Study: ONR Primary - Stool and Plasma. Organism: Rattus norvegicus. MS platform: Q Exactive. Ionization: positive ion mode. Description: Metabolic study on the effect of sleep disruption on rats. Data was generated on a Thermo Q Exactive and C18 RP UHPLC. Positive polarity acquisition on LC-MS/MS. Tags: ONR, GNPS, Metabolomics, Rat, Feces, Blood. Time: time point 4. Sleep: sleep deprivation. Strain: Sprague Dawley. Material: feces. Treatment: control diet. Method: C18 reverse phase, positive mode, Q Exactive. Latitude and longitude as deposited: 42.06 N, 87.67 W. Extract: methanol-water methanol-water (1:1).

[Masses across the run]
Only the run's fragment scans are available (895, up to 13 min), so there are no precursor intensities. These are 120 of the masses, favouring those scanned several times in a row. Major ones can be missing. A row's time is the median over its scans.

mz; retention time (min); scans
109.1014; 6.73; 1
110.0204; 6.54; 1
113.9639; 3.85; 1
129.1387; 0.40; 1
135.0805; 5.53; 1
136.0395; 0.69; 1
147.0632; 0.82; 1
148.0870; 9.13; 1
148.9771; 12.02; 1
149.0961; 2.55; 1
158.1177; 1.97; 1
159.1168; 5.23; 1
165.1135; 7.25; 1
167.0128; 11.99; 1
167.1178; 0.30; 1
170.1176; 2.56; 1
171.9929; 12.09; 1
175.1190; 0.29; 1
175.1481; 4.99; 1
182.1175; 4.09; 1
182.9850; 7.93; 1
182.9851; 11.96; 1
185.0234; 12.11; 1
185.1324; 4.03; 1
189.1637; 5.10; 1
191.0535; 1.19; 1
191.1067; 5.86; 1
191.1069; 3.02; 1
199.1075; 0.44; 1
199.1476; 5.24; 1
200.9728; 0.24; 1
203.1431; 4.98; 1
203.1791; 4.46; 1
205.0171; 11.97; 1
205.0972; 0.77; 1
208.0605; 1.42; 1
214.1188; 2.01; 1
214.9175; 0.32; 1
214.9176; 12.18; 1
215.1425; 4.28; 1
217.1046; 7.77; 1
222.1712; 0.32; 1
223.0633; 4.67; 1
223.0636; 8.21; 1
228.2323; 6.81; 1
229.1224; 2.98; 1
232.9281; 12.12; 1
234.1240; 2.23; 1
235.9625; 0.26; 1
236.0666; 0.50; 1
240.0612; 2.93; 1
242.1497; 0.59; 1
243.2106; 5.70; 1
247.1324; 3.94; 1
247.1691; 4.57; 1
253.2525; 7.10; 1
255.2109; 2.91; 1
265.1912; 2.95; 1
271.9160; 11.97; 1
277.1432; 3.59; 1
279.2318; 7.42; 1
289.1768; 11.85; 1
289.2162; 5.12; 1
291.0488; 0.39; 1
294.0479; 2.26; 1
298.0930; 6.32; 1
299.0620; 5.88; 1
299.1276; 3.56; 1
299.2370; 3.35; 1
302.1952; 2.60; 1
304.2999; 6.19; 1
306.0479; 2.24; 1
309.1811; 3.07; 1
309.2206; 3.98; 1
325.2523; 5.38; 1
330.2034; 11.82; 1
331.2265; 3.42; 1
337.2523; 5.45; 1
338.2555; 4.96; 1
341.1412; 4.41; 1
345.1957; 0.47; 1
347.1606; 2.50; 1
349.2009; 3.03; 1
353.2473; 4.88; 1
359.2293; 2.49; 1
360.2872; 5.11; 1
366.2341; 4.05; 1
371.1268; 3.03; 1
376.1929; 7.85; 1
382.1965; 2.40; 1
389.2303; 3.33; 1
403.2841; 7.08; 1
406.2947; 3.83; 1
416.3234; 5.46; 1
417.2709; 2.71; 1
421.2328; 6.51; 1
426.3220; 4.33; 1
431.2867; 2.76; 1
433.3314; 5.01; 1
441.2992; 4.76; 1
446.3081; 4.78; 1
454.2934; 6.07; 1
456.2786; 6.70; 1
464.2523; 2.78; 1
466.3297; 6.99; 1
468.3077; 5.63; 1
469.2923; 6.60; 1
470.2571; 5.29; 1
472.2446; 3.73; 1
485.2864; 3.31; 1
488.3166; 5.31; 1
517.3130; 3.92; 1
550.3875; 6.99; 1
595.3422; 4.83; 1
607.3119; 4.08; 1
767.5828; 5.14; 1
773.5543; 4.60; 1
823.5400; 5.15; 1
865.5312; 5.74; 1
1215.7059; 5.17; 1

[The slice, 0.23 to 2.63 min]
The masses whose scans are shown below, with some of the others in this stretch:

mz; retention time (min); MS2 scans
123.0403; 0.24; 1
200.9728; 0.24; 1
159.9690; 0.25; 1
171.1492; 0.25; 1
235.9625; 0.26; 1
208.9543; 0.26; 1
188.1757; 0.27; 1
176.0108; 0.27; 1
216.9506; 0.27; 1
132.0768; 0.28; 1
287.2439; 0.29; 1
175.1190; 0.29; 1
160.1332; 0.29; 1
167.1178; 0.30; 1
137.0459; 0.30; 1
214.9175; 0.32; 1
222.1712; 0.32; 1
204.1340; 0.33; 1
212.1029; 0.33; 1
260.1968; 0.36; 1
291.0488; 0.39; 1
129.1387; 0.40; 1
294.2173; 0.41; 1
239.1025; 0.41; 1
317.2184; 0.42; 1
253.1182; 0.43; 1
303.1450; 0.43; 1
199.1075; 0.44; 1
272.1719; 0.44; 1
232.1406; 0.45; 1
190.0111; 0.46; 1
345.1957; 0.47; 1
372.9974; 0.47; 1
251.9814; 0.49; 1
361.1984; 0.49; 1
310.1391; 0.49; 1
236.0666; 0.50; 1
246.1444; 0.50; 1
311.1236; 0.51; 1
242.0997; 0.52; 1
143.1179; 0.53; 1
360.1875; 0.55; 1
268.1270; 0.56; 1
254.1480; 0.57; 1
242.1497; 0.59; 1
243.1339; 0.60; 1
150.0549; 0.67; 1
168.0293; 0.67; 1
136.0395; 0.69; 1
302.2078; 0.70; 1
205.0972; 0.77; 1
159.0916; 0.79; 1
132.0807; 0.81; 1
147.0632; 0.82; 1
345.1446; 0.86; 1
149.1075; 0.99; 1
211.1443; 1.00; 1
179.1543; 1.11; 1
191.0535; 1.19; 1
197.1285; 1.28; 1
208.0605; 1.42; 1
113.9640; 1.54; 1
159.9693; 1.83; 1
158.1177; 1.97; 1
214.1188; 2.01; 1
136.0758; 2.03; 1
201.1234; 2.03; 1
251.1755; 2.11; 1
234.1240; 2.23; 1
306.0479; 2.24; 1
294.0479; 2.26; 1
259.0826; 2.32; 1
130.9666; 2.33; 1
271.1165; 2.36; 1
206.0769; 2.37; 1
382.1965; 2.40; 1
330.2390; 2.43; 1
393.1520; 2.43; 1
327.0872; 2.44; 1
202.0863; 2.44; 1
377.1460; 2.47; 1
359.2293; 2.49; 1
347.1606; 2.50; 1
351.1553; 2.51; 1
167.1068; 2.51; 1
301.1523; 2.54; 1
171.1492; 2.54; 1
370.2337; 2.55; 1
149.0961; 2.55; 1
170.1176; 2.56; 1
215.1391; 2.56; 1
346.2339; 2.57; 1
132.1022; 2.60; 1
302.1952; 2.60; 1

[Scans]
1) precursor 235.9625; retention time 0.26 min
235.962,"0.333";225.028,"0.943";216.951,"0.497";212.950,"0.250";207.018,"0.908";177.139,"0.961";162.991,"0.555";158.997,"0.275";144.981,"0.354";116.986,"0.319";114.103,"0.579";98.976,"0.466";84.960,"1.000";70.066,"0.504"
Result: Reads as inorganic or metal-containing ion. A better scan would help confirm this. Estimated probability 0.78.

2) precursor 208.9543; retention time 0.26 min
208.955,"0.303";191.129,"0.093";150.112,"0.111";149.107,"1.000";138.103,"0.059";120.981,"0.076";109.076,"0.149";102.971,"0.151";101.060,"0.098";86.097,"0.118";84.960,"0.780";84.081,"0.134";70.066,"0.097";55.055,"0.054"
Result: Not annotated.

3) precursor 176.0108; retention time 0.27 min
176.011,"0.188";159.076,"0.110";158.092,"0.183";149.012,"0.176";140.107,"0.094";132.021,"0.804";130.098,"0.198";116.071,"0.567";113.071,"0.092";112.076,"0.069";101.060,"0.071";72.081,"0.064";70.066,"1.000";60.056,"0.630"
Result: Mass differences fit CO2 to 132.021.

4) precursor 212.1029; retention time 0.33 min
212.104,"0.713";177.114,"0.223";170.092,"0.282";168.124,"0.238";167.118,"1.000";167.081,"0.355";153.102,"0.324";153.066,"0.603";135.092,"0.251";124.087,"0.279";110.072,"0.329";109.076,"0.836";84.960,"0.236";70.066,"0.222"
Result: Composition C9H14N3O3+; not identified further. Estimated probability 0.98. Class: Carboxylic acids and derivatives. A better scan would help confirm this.
Peak assignments: 70.066 = C4H8N+ loss of C5H6N2O3; 109.076 = C6H9N2+ loss of C3H5NO3; 110.072 = C5H8N3+ loss of C4H6O3; 124.087 = C6H10N3+ loss of C3H4O3; 135.092 = C8H11N2+ loss of CH3NO3; 153.066 = C7H9N2O2+ loss of C2H5NO; 153.102 = C8H13N2O+ loss of CHNO2; 167.081 = C8H11N2O2+ loss of CH3NO; 170.092 = C7H12N3O2+ loss of C2H2O; 212.104 = C9H14N3O3+ precursor

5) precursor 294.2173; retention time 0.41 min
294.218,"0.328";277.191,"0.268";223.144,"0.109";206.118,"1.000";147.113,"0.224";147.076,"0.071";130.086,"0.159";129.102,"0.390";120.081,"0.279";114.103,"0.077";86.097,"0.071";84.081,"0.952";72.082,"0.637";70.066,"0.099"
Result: Ion C16H28N3O2+, likely [M+H]+ of C16H27N3O2; structure open. A better scan would help confirm this. Estimated probability 0.85.
Peak assignments: 70.066 = C4H8N+; 72.082 = C4H10N+; 84.081 = C5H10N+; 86.097 = C5H12N+; 114.103 = C5H12N3+ loss of C11H16O2; 120.081 = C8H10N+ loss of C8H18N2O2; 129.102 = C6H13N2O+ loss of C10H15NO; 130.086 = C6H12NO2+ loss of C10H16N2; 147.113 = C6H15N2O2+ loss of C10H13N; 206.118 = C12H16NO2+ loss of C4H12N2; 223.144 = C12H19N2O2+ loss of C4H9N; 277.191 = C16H25N2O2+ loss of NH3; 294.218 = C16H28N3O2+ precursor

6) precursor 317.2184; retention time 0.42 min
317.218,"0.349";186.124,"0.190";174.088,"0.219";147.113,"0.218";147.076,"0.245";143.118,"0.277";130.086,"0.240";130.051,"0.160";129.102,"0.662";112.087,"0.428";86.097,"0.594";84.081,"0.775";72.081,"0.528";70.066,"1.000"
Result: Ion C14H29N4O4+, likely [M+H]+ of C14H28N4O4; structure open. Estimated probability 0.94. Class: Polypeptides.
Chance of each structure for C14H28N4O4 [M+H]+: leucylglycyllysine, CC(C)CC(N)C(=O)NCC(=O)NC(CCCCN)C(=O)O (9%); isoleucylglycyllysine, CCC(C)C(N)C(=O)NCC(=O)NC(CCCCN)C(=O)O (7%); glycylisoleucyllysine, CCC(C)C(NC(=O)CN)C(=O)NC(CCCCN)C(=O)O (4%); something else (80%)
Peak assignments: 70.066 = C4H8N+; 72.081 = C4H10N+; 84.081 = C5H10N+; 86.097 = C5H12N+; 112.087 = C5H10N3+; 129.102 = C6H13N2O+ loss of C8H16N2O3; 130.051 = C5H8NO3+ loss of C9H21N3O; 130.086 = C6H12NO2+ loss of C8H17N3O2; 143.118 = C7H15N2O+ loss of C7H14N2O3; 147.076 = C5H11N2O3+ loss of C9H18N2O; 147.113 = C6H15N2O2+ loss of C8H14N2O2; 174.088 = C6H12N3O3+ loss of C8H17NO; 186.124 = C8H16N3O2+ loss of C6H13NO2; 317.218 = C14H29N4O4+ precursor

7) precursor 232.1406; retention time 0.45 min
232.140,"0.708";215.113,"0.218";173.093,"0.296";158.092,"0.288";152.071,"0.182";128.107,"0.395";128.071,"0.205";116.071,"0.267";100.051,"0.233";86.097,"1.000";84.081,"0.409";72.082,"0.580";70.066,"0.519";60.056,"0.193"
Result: Ion C8H18N5O3+, likely [M+H]+ of C8H17N5O3; structure open. Estimated probability 0.87. Class: Carboxylic acids and derivatives.
Chance of each structure for C8H17N5O3 [M+H]+: Gly-Arg, N=C(N)NCCCC(NC(=O)CN)C(=O)O (33%); Arginylglycine, N=C(N)NCCCC(N)C(=O)NCC(=O)O (7%); something else (60%)
Peak assignments: 70.066 = C4H8N+ loss of C4H10N4O3; 72.082 = C4H10N+ loss of C4H8N4O3; 84.081 = C5H10N+ loss of C3H8N4O3; 86.097 = C5H12N+ loss of C3H6N4O3; 100.051 = C3H6N3O+ loss of C5H12N2O2; 116.071 = C5H10NO2+ loss of C3H8N4O; 128.071 = C6H10NO2+ loss of C2H8N4O; 158.092 = C6H12N3O2+ loss of C2H6N2O; 173.093 = C7H13N2O3+ loss of CH5N3; 215.113 = C8H15N4O3+ loss of NH3; 232.140 = C8H18N5O3+ precursor

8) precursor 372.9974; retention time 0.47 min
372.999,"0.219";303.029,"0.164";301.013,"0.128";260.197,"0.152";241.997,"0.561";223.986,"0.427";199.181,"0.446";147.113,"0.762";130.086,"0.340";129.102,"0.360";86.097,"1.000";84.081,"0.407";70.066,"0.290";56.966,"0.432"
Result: Small ions: 147.113 C6H15N2O2+, 130.086 C6H12NO2+, 129.102 C6H13N2O+, 86.097 C5H12N+, 84.081 C5H10N+, 70.066 C4H8N+.

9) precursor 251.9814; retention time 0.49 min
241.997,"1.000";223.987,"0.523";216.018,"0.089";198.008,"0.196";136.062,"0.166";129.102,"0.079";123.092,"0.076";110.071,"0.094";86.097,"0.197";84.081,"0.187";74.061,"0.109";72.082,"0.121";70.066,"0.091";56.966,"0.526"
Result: Mass differences fit CO to 223.987.

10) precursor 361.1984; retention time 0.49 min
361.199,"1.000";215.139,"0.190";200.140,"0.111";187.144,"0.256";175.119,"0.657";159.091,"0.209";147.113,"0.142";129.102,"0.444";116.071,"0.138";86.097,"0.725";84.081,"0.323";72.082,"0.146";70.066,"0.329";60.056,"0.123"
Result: Ion C17H25N6O3+, likely [M+H]+ of C17H24N6O3; structure open. Estimated probability 0.88. Class: Carboxylic acids and derivatives. A better scan would help confirm this.
Chance of each structure for C17H24N6O3 [M+H]+: tryptophylarginine, NC(N)=NCCCC(NC(=O)C(N)Cc1c[nH]c2ccccc12)C(=O)O (45%); N=C(N)NCCCC(N)C(=O)NC(Cc1c[nH]c2ccccc12)C(=O)O (8%); something else (47%)
Peak assignments: 70.066 = C4H8N+; 72.082 = C4H10N+; 84.081 = C5H10N+; 86.097 = C5H12N+; 116.071 = C5H10NO2+; 129.102 = C6H13N2O+; 147.113 = C6H15N2O2+; 159.091 = C10H11N2+; 175.119 = C6H15N4O2+ loss of C11H10N2O; 187.144 = C9H19N2O2+ loss of C8H6N4O; 200.140 = C9H18N3O2+ loss of C8H7N3O; 215.139 = C10H19N2O3+ loss of C7H6N4; 361.199 = C17H25N6O3+ precursor

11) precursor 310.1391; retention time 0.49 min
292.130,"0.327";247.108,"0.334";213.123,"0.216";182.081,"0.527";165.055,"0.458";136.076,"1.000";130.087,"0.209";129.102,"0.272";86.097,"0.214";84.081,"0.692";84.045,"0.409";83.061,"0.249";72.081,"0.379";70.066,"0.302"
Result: Tentatively Gln-Tyr, NC(=O)CCC(N)C(=O)NC(Cc1ccc(O)cc1)C(=O)O or a related isomer (C14H19N3O5, [M+H]+). Estimated probability 0.54. Class: Carboxylic acids and derivatives.
Peak assignments: 70.066 = C4H8N+; 72.081 = C4H10N+; 83.061 = C4H7N2+; 84.045 = C4H6NO+; 84.081 = C5H10N+; 86.097 = C5H12N+; 129.102 = C6H13N2O+ loss of C8H7NO4; 130.087 = C6H12NO2+ loss of C8H8N2O3; 136.076 = C8H10NO+ loss of C6H10N2O4; 165.055 = C9H9O3+ loss of C5H11N3O2; 182.081 = C9H12NO3+ loss of C5H8N2O2; 213.123 = C10H17N2O3+ loss of C4H3NO2; 247.108 = C13H15N2O3+ loss of CH5NO2; 292.130 = C14H18N3O4+ loss of H2O

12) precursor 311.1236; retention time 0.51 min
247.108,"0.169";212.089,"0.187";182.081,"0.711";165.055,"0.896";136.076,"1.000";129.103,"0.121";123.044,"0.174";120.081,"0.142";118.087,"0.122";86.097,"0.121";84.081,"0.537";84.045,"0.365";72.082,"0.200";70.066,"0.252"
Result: Likely Glutamyltyrosine, NC(CCC(=O)NC(Cc1ccc(O)cc1)C(=O)O)C(=O)O (C14H18N2O6, [M+H]+). Estimated probability 0.79. Class: Carboxylic acids and derivatives. A better scan would help confirm this.
Chance of each structure for C14H18N2O6 [M+H]+: Glutamyltyrosine, NC(CCC(=O)NC(Cc1ccc(O)cc1)C(=O)O)C(=O)O (79%); something else (21%)
Peak assignments: 70.066 = C4H8N+; 72.082 = C4H10N+; 84.045 = C4H6NO+; 84.081 = C5H10N+; 86.097 = C5H12N+; 118.087 = C5H12NO2+ loss of C9H7NO4; 120.081 = C8H10N+ phenylalanine immonium; 123.044 = C7H7O2+ loss of C7H12N2O4; 129.103 = C6H13N2O+ loss of C8H6O5; 136.076 = C8H10NO+ tyrosine immonium; 165.055 = C9H9O3+ (piece *C(Cc1ccc(O)cc1)C(=O)O); 182.081 = C9H12NO3+ (piece *NC(Cc1ccc(O)cc1)C(=O)O); 247.108 = C13H15N2O3+ loss of CH2O2 + H2O

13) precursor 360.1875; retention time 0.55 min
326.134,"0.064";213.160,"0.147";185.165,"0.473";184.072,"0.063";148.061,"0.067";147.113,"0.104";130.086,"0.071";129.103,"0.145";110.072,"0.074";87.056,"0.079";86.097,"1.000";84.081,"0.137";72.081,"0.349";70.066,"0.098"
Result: Tentatively Asn-Asn-Ile, CCC(C)C(NC(=O)C(CC(N)=O)NC(=O)C(N)CC(N)=O)C(=O)O or a related isomer (C14H25N5O6, [M+H]+). Estimated probability 0.51. Class: Polypeptides.
Chance of each structure for C14H25N5O6 [M+H]+: Asn-Asn-Ile, CCC(C)C(NC(=O)C(CC(N)=O)NC(=O)C(N)CC(N)=O)C(=O)O (21%); Asn-Asn-Leu, CC(C)CC(NC(=O)C(CC(N)=O)NC(=O)C(N)CC(N)=O)C(=O)O (6%); something else (73%)
Peak assignments: 70.066 = C4H8N+; 72.081 = C4H10N+; 84.081 = C5H10N+; 86.097 = C5H12N+; 87.056 = C3H7N2O+; 110.072 = C5H8N3+; 129.103 = C6H13N2O+; 130.086 = C6H12NO2+; 147.113 = C6H15N2O2+; 148.061 = C5H10NO4+; 184.072 = C7H10N3O3+ loss of C7H16N2O3; 185.165 = C10H21N2O+ loss of C4H5N3O5; 213.160 = C11H21N2O2+ loss of C3H5N3O4

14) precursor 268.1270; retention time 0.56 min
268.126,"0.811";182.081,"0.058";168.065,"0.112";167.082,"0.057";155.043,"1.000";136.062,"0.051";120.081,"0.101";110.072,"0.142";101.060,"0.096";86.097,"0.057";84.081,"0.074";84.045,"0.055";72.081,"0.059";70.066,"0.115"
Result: Tentative composition C10H19N3NaO4+. Estimated probability 0.65.
Chance of each structure for C10H19N3O4 [M+Na]+: Ile-Asn, CCC(C)C(N)C(=O)NC(CC(N)=O)C(=O)O (8%); leucylasparagine, CC(C)CC(N)C(=O)NC(CC(N)=O)C(=O)O (4%); something else (88%)
Peak assignments: 70.066 = C4H8N+ loss of C6H11N2NaO4; 72.081 = C4H10N+ loss of C6H9N2NaO4; 84.045 = C4H6NO+ loss of C6H13N2NaO3; 84.081 = C5H10N+ loss of C5H9N2NaO4; 86.097 = C5H12N+ loss of C5H7N2NaO4; 101.060 = C5H9O2+ loss of C5H10N3NaO2; 110.072 = C5H8N3+ loss of C5H11NaO4; 120.081 = C8H10N+; 155.043 = C4H8N2NaO3+ loss of C6H11NO; 167.082 = C8H11N2O2+; 168.065 = C8H10NO3+; 182.081 = C9H12NO3+; 268.126 = C10H19N3NaO4+ precursor

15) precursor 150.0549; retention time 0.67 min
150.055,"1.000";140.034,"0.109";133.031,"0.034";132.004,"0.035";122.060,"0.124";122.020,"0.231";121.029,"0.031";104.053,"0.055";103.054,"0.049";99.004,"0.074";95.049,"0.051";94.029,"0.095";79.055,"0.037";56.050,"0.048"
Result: Composition C8H8NO2+; not identified further.

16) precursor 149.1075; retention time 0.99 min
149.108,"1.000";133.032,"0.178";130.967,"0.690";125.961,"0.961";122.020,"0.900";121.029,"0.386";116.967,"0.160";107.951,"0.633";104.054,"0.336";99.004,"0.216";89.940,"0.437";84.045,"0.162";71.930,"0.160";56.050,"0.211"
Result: Tentative composition C9H13N2+. Another ion of the same compound would help confirm this. Much of the strong signal is not assigned to this ion.

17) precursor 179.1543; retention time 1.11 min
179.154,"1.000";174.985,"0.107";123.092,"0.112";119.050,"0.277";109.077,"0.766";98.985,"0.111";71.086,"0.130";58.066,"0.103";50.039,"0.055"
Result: Ion C11H19N2+, likely [M+H]+ of C11H18N2; structure open. Estimated probability 0.72.
Chance of each structure for C11H18N2 [M+H]+: 4-N-pentan-2-ylbenzene-1,4-diamine, CCCC(C)Nc1ccc(N)cc1 (9%); 2-N-pentan-2-ylbenzene-1,2-diamine, CCCC(C)Nc1ccccc1N (4%); something else (87%)
Peak assignments: 58.066 = C3H8N+ loss of C8H11N; 71.086 = C5H11+ loss of C6H8N2; 109.077 = C6H9N2+ loss of C5H10; 123.092 = C7H11N2+ loss of C4H8; 179.154 = C11H19N2+ precursor

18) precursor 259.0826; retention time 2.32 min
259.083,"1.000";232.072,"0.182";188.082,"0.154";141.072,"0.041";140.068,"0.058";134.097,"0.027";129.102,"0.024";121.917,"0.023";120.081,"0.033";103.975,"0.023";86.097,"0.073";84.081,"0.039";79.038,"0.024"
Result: Ion C12H11N4O3+, likely [M+H]+ of C12H10N4O3; structure open. Estimated probability 0.91. Class: Pteridines and derivatives. A better scan would help confirm this.
Chance of each structure for C12H10N4O3 [M+H]+: 8-methoxy-7-methyl-1H-benzo[g]pteridine-2,4-dione, COc1cc2nc3[nH]c(=O)[nH]c(=O)c3nc2cc1C (9%); 11-hydroxylumichrome, Cc1cc2nc3[nH]c(=O)[nH]c(=O)c3nc2cc1CO (6%); something else (85%)
Peak assignments: 188.082 = C10H10N3O+ loss of C2HNO2; 232.072 = C11H10N3O3+ loss of HCN; 259.083 = C12H11N4O3+ precursor

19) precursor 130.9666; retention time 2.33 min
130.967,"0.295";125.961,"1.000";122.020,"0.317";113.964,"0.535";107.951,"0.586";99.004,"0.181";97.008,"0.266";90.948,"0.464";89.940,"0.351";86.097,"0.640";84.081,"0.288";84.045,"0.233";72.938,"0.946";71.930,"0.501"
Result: Probably not a sample metabolite as such: iron adduct ion, FeC2H5NO2+. Estimated probability 0.97.

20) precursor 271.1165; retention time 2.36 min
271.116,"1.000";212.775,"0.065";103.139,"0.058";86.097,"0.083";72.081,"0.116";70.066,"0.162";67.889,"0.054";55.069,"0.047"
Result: Tentatively N-[4-[2-(dimethylamino)ethoxy]phthalazin-1-yl]hydroxylamine, CN(C)CCOc1nnc(NO)c2ccccc12 (C12H16N4O2, [M+Na]+). Estimated probability 0.60.
Chance of each structure for C12H16N4O2 [M+Na]+: N-[4-[2-(dimethylamino)ethoxy]phthalazin-1-yl]hydroxylamine, CN(C)CCOc1nnc(NO)c2ccccc12 (60%); something else (40%)
Peak assignments: 70.066 = C4H8N+; 72.081 = C4H10N+ loss of C8H6N3NaO2; 86.097 = C5H12N+ loss of C7H4N3NaO2; 271.116 = C12H16N4NaO2+ precursor

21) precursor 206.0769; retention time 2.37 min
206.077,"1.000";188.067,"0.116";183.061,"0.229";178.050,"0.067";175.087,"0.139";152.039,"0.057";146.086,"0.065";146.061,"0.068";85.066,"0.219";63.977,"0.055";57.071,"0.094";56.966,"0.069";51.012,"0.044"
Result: Mass differences fit H2O to 188.067.

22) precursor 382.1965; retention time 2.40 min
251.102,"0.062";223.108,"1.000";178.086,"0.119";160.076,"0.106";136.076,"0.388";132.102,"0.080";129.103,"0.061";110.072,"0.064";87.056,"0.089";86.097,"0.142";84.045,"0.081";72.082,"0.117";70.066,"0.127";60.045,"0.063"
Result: Tentatively Ser-Tyr-Ile, CCC(C)C(NC(=O)C(Cc1ccc(O)cc1)NC(=O)C(N)CO)C(=O)O or a related isomer (C18H27N3O6, [M+H]+). Estimated probability 0.52. Class: Polypeptides.
Chance of each structure for C18H27N3O6 [M+H]+: Ser-Tyr-Ile, CCC(C)C(NC(=O)C(Cc1ccc(O)cc1)NC(=O)C(N)CO)C(=O)O (17%); Ser-Tyr-Leu, CC(C)CC(NC(=O)C(Cc1ccc(O)cc1)NC(=O)C(N)CO)C(=O)O (13%); something else (70%)
Peak assignments: 60.045 = C2H6NO+; 70.066 = C4H8N+; 72.082 = C4H10N+; 84.045 = C4H6NO+; 86.097 = C5H12N+; 87.056 = C3H7N2O+; 110.072 = C5H8N3+; 129.103 = C6H13N2O+; 132.102 = C6H14NO2+; 136.076 = C8H10NO+; 160.076 = C10H10NO+; 178.086 = C10H12NO2+; 223.108 = C11H15N2O3+ loss of C7H13NO3; 251.102 = C12H15N2O4+ loss of C6H13NO2

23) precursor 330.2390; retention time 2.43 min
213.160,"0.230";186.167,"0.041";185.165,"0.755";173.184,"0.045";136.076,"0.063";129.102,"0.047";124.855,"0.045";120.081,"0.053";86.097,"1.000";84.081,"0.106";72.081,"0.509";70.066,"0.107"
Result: Ion C16H32N3O4+, likely [M+H]+ of C16H31N3O4; structure open. Estimated probability 0.99.
Chance of each structure for C16H31N3O4 [M+H]+: Leu-Val-Val, CC(C)CC(N)C(=O)NC(C(=O)NC(C(=O)O)C(C)C)C(C)C (11%); Ile-Val-Val, CCC(C)C(N)C(=O)NC(C(=O)NC(C(=O)O)C(C)C)C(C)C (5%); Val-Ile-Val, CCC(C)C(NC(=O)C(N)C(C)C)C(=O)NC(C(=O)O)C(C)C (5%); Val-Leu-Val, CC(C)CC(NC(=O)C(N)C(C)C)C(=O)NC(C(=O)O)C(C)C (3%); something else (76%)
Peak assignments: 70.066 = C4H8N+; 72.081 = C4H10N+; 84.081 = C5H10N+; 86.097 = C5H12N+; 120.081 = C8H10N+; 129.102 = C6H13N2O+; 136.076 = C8H10NO+; 185.165 = C10H21N2O+ loss of C6H11NO3; 213.160 = C11H21N2O2+ loss of C5H11NO2

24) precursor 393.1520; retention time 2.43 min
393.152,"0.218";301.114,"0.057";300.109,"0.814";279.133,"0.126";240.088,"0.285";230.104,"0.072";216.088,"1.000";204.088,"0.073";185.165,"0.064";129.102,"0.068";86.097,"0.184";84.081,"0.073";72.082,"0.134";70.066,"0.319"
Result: Tentatively COC(=O)NC(C(=O)OC)C(O)Cc1c(C)nc2n(C)c3nc[nH]c3c(=O)n12 (C16H20N6O6, [M+H]+). Estimated probability 0.64. Class: Carboxylic acids and derivatives.
Chance of each structure for C16H20N6O6 [M+H]+: COC(=O)NC(C(=O)OC)C(O)Cc1c(C)nc2n(C)c3nc[nH]c3c(=O)n12 (64%); something else (36%)
Peak assignments: 70.066 = C4H8N+; 72.082 = C4H10N+; 84.081 = C5H10N+; 86.097 = C5H12N+; 129.102 = C6H13N2O+; 230.104 = C11H12N5O+ loss of C5H9NO5; 279.133 = C12H17N5O3+•; 393.152 = C16H21N6O6+ precursor

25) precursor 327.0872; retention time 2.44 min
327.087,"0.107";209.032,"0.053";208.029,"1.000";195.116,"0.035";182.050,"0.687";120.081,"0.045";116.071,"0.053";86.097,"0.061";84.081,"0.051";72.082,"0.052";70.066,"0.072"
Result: Tentatively CSc1nc(NC(=O)NC(C(=O)O)C(C)O)c2[nH]cnc2n1 (C11H14N6O4S, [M+H]+). Estimated probability 0.56.
Chance of each structure for C11H14N6O4S [M+H]+: CSc1nc(NC(=O)NC(C(=O)O)C(C)O)c2[nH]cnc2n1 (56%); something else (44%)
Peak assignments: 70.066 = C4H8N+; 72.082 = C4H10N+; 84.081 = C5H10N+; 86.097 = C5H12N+; 116.071 = C5H10NO2+; 120.081 = C8H10N+; 182.050 = C6H8N5S+ loss of C5H7NO4; 208.029 = C7H6N5OS+ loss of C4H9NO3; 327.087 = C11H15N6O4S+ precursor

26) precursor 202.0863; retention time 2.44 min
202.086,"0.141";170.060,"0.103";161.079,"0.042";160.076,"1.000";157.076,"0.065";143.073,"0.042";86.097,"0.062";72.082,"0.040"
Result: Composition C12H12NO2+; not identified further. A better scan would help confirm this. Estimated probability 0.97.
Peak assignments: 160.076 = C10H10NO+ loss of C2H2O; 170.060 = C11H8NO+ loss of CH4O; 202.086 = C12H12NO2+ precursor

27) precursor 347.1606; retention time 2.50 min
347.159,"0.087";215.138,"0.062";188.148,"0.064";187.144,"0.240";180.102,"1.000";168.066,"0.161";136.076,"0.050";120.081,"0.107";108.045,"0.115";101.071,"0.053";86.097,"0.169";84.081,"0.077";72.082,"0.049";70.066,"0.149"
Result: Formula candidates: C18H23N2O5+ 0.40. Small ions: 168.066 C8H10NO3+, 120.081 C8H10N+, 108.045 C6H6NO+, 101.071 C4H9N2O+, 86.097 C5H12N+, 84.081 C5H10N+.

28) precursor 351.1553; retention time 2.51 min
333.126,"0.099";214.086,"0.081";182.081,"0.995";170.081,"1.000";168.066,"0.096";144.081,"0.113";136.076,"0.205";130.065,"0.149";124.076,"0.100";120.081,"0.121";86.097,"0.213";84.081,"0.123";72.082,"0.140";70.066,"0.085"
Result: Formula candidates: C17H23N2O6+ 0.38. Small ions: 170.081 C8H12NO3+, 168.066 C8H10NO3+, 144.081 C10H10N+, 136.076 C8H10NO+, 130.065 C9H8N+, 124.076 C7H10NO+, 120.081 C8H10N+, 86.097 C5H12N+, 84.081 C5H10N+.

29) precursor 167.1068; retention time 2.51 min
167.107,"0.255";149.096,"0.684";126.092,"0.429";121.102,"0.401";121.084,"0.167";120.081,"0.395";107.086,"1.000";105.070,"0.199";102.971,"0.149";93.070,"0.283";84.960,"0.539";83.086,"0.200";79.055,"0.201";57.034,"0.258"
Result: Mass differences fit H2O to 149.096, CH2O2 to 121.102, C2H4O2 to 107.086. Small ions: 149.096 C10H13O+, 126.092 C7H12NO+, 121.102 C9H13+, 120.081 C8H10N+, 107.086 C8H11+, 105.070 C8H9+, 93.070 C7H9+, 83.086 C6H11+, 79.055 C6H7+.

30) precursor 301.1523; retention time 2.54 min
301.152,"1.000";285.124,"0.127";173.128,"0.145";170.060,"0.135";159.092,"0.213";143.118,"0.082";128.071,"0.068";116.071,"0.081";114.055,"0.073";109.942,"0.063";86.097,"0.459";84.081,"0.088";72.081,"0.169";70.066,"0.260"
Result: Ion C15H22N2NaO3+, likely [M+Na]+ of C15H22N2O3; structure open. A better scan would help confirm this. Estimated probability 0.79.
Chance of each structure for C15H22N2O3 [M+Na]+: tolycaine, CCN(CC)CC(=O)Nc1c(C)cccc1C(=O)OC (33%); something else (67%)
Peak assignments: 70.066 = C4H8N+; 72.081 = C4H10N+; 84.081 = C5H10N+; 86.097 = C5H12N+; 114.055 = C5H8NO2+ loss of C10H14NNaO; 116.071 = C5H10NO2+ loss of C10H12NNaO; 128.071 = C6H10NO2+ loss of C9H12NNaO; 143.118 = C7H15N2O+ loss of C8H7NaO2; 159.092 = C10H11N2+ loss of C5H11NaO3; 173.128 = C8H17N2O2+ loss of C7H5NaO; 301.152 = C15H22N2NaO3+ precursor

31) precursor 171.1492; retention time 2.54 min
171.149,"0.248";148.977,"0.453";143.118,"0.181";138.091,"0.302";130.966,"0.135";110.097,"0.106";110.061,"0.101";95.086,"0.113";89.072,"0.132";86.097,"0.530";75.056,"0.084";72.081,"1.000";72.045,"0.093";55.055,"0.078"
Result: Ion C9H19N2O+, likely [M+H]+ of C9H18N2O; structure open. Estimated probability 0.89.
Chance of each structure for C9H18N2O [M+H]+: 3-Cyclohexyl-1,1-dimethylurea, CN(C)C(=O)NC1CCCCC1 (16%); something else (84%)
Peak assignments: 55.055 = C4H7+ loss of C5H12N2O; 72.045 = C3H6NO+ loss of C6H13N; 72.081 = C4H10N+ loss of C5H9NO; 75.056 = C2H7N2O+ loss of C7H12; 86.097 = C5H12N+ loss of C4H7NO; 89.072 = C3H9N2O+ loss of C6H10; 95.086 = C7H11+ loss of C2H8N2O; 110.097 = C7H12N+ loss of C2H7NO; 143.118 = C7H15N2O+ loss of C2H4; 171.149 = C9H19N2O+ precursor

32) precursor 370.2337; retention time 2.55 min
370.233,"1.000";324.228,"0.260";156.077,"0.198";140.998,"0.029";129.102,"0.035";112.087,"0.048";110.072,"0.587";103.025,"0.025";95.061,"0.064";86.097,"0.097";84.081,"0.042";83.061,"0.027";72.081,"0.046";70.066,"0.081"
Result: Tentative composition C18H32N3O5+. Estimated probability 0.84. Class: Carboxylic acids and derivatives.
Peak assignments: 70.066 = C4H8N+; 72.081 = C4H10N+; 83.061 = C4H7N2+; 84.081 = C5H10N+; 86.097 = C5H12N+; 95.061 = C5H7N2+; 110.072 = C5H8N3+; 112.087 = C5H10N3+; 129.102 = C6H13N2O+; 156.077 = C6H10N3O2+; 370.233 = C18H32N3O5+ precursor

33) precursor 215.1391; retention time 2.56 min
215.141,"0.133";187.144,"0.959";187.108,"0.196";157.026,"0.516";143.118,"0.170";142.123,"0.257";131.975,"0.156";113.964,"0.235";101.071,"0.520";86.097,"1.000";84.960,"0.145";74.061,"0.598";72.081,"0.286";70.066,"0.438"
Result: Ion C10H19N2O3+, likely [M+H]+ of C10H18N2O3; structure open. Estimated probability 0.74.
Chance of each structure: Thr-Ile, CCC(C)C(NC(=O)C(N)C(C)O)C(=O)O as [M+H-H2O]+ (13%); CC(C)CC1NC(=O)C(C(C)O)NC1=O as [M+H]+ (9%); 3-butan-2-yl-6-(1-hydroxyethyl)piperazine-2,5-dione, CCC(C)C1NC(=O)C(C(C)O)NC1=O as [M+H]+ (in silico) (7%); something else (71%)
Peak assignments: 70.066 = C4H8N+ loss of C6H11NO3; 72.081 = C4H10N+ loss of C6H9NO3; 74.061 = C3H8NO+ loss of C7H11NO2; 86.097 = C5H12N+ loss of C5H7NO3; 101.071 = C4H9N2O+ loss of C6H10O2; 142.123 = C8H16NO+ loss of C2H3NO2; 143.118 = C7H15N2O+ loss of C3H4O2; 187.108 = C8H15N2O3+ loss of C2H4; 187.144 = C9H19N2O2+ loss of CO; 215.141 = C10H19N2O3+ precursor

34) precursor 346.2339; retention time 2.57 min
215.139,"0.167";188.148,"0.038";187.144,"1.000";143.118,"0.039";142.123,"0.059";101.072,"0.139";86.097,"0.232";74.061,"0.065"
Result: Ion C16H32N3O5+, likely [M+H]+ of C16H31N3O5; structure open. Estimated probability 0.97. Class: Polypeptides.
Chance of each structure for C16H31N3O5 [M+H]+: Thr-Ile-Ile, CCC(C)C(NC(=O)C(NC(=O)C(N)C(C)O)C(C)CC)C(=O)O (13%); Thr-Ile-Leu, CCC(C)C(NC(=O)C(N)C(C)O)C(=O)NC(CC(C)C)C(=O)O (7%); Thr-Leu-Ile, CCC(C)C(NC(=O)C(CC(C)C)NC(=O)C(N)C(C)O)C(=O)O (5%); something else (75%)
Peak assignments: 74.061 = C3H8NO+; 86.097 = C5H12N+; 101.072 = C4H9N2O+; 142.123 = C8H16NO+; 187.144 = C9H19N2O2+ loss of C7H13NO3; 215.139 = C10H19N2O3+ loss of C6H13NO2

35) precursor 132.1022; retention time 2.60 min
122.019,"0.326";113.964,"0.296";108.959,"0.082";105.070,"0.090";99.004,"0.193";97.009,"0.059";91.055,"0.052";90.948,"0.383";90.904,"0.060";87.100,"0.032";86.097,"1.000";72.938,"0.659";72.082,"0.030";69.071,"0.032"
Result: Tentatively Leucine, CC(C)CC(N)C(=O)O or a related isomer (C6H13NO2, [M+H]+). Much of the strong signal is not assigned to this ion.

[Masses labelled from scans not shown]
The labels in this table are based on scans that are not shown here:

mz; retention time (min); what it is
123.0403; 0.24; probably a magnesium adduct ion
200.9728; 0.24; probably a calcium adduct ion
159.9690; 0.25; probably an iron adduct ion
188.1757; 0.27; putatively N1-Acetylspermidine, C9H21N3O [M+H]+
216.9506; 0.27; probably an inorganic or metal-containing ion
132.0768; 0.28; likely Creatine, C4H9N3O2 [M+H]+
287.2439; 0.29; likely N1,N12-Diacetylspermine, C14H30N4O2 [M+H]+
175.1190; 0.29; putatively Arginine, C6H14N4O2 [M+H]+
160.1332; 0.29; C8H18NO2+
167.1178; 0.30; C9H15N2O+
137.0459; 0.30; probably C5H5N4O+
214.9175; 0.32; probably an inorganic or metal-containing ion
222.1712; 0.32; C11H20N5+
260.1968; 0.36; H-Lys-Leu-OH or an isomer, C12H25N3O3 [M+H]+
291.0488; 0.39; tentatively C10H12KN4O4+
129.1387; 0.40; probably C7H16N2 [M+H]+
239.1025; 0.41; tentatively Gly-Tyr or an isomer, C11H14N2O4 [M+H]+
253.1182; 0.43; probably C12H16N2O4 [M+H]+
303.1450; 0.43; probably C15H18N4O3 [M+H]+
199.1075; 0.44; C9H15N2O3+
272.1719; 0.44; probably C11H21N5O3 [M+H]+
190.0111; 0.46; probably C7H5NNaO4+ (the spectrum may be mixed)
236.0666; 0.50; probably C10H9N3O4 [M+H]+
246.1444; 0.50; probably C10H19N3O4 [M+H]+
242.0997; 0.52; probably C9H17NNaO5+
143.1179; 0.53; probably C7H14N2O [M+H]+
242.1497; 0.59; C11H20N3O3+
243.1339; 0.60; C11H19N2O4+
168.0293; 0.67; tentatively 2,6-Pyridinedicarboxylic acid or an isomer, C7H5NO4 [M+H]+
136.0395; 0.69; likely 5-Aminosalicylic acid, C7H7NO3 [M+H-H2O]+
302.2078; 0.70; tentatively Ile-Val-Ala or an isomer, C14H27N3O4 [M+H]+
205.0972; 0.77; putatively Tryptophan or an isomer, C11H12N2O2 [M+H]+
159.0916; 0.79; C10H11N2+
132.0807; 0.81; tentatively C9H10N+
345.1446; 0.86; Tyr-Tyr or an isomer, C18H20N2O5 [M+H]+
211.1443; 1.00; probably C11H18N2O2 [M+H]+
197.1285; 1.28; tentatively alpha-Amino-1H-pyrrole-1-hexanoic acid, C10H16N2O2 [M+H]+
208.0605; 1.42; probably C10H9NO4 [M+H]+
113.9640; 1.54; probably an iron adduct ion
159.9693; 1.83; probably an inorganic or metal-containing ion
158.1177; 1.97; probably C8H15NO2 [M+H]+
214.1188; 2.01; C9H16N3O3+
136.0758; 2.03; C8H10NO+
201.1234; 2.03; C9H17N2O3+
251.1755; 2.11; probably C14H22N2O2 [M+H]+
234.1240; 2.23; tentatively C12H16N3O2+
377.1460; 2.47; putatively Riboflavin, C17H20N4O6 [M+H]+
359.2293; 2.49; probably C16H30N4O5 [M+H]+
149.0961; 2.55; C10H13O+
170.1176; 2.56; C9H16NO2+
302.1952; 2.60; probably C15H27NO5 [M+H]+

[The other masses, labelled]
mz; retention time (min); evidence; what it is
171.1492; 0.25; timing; probably [M+H-NH3]+ of the molecule that gives 188.1757 (putatively N1-Acetylspermidine)
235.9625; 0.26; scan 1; probably an inorganic or metal-containing ion
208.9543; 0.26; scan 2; not assigned
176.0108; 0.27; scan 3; not assigned
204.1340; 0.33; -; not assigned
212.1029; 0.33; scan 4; probably C9H14N3O3+
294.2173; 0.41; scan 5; probably C16H27N3O2 [M+H]+
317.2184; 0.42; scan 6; probably C14H28N4O4 [M+H]+
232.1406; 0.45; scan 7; probably C8H17N5O3 [M+H]+
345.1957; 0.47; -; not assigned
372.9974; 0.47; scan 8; not assigned
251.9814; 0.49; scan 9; not assigned
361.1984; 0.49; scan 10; probably C17H24N6O3 [M+H]+
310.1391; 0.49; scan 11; tentatively Gln-Tyr or an isomer, C14H19N3O5 [M+H]+
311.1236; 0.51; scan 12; likely Glutamyltyrosine, C14H18N2O6 [M+H]+
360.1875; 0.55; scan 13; tentatively Asn-Asn-Ile or an isomer, C14H25N5O6 [M+H]+
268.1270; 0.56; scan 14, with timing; probably [M+Na]+ of the molecule that gives 246.1444 (C10H19N3O4)
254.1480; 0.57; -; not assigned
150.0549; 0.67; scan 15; probably C8H8NO2+
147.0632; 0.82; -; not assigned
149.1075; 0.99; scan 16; tentatively C9H13N2+ (the spectrum may be mixed)
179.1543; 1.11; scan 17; probably C11H18N2 [M+H]+
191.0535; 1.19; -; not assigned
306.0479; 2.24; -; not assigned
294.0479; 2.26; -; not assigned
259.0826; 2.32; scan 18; probably C12H10N4O3 [M+H]+
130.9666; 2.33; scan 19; probably an iron adduct ion
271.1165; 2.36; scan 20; tentatively N-[4-[2-(dimethylamino)ethoxy]phthalazin-1-yl]hydroxylamine, C12H16N4O2 [M+Na]+
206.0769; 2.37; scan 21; not assigned
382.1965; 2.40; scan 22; tentatively Ser-Tyr-Ile or an isomer, C18H27N3O6 [M+H]+
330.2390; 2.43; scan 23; probably C16H31N3O4 [M+H]+
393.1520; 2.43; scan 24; tentatively COC(=O)NC(C(=O)OC)C(O)Cc1c(C)nc2n(C)c3nc[nH]c3c(=O)n12, C16H20N6O6 [M+H]+
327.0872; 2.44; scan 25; tentatively CSc1nc(NC(=O)NC(C(=O)O)C(C)O)c2[nH]cnc2n1, C11H14N6O4S [M+H]+
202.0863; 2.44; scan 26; probably C12H12NO2+
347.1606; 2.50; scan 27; not assigned
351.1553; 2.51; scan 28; not assigned
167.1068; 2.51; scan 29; not assigned
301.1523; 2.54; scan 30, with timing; probably C15H22N2O3 [M+Na]+, though it may just be [2M+K]+ of the molecule that gives 132.1022 (tentatively Leucine or an isomer)
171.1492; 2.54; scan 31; probably C9H18N2O [M+H]+
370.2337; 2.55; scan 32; tentatively C18H32N3O5+
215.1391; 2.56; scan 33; probably C10H18N2O3 [M+H]+
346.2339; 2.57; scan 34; probably C16H31N3O5 [M+H]+
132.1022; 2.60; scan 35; tentatively Leucine or an isomer, C6H13NO2 [M+H]+ (the spectrum may be mixed)

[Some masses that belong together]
- At 0.27 min, 2 masses probably come from one molecule, putatively N1-Acetylspermidine (C9H21N3O): 188.1757 [M+H]+ and 171.1492 [M+H-NH3]+.
- At 0.50 min, 2 masses probably come from one molecule, C10H19N3O4: 246.1444 [M+H]+ and 268.1270 [M+Na]+.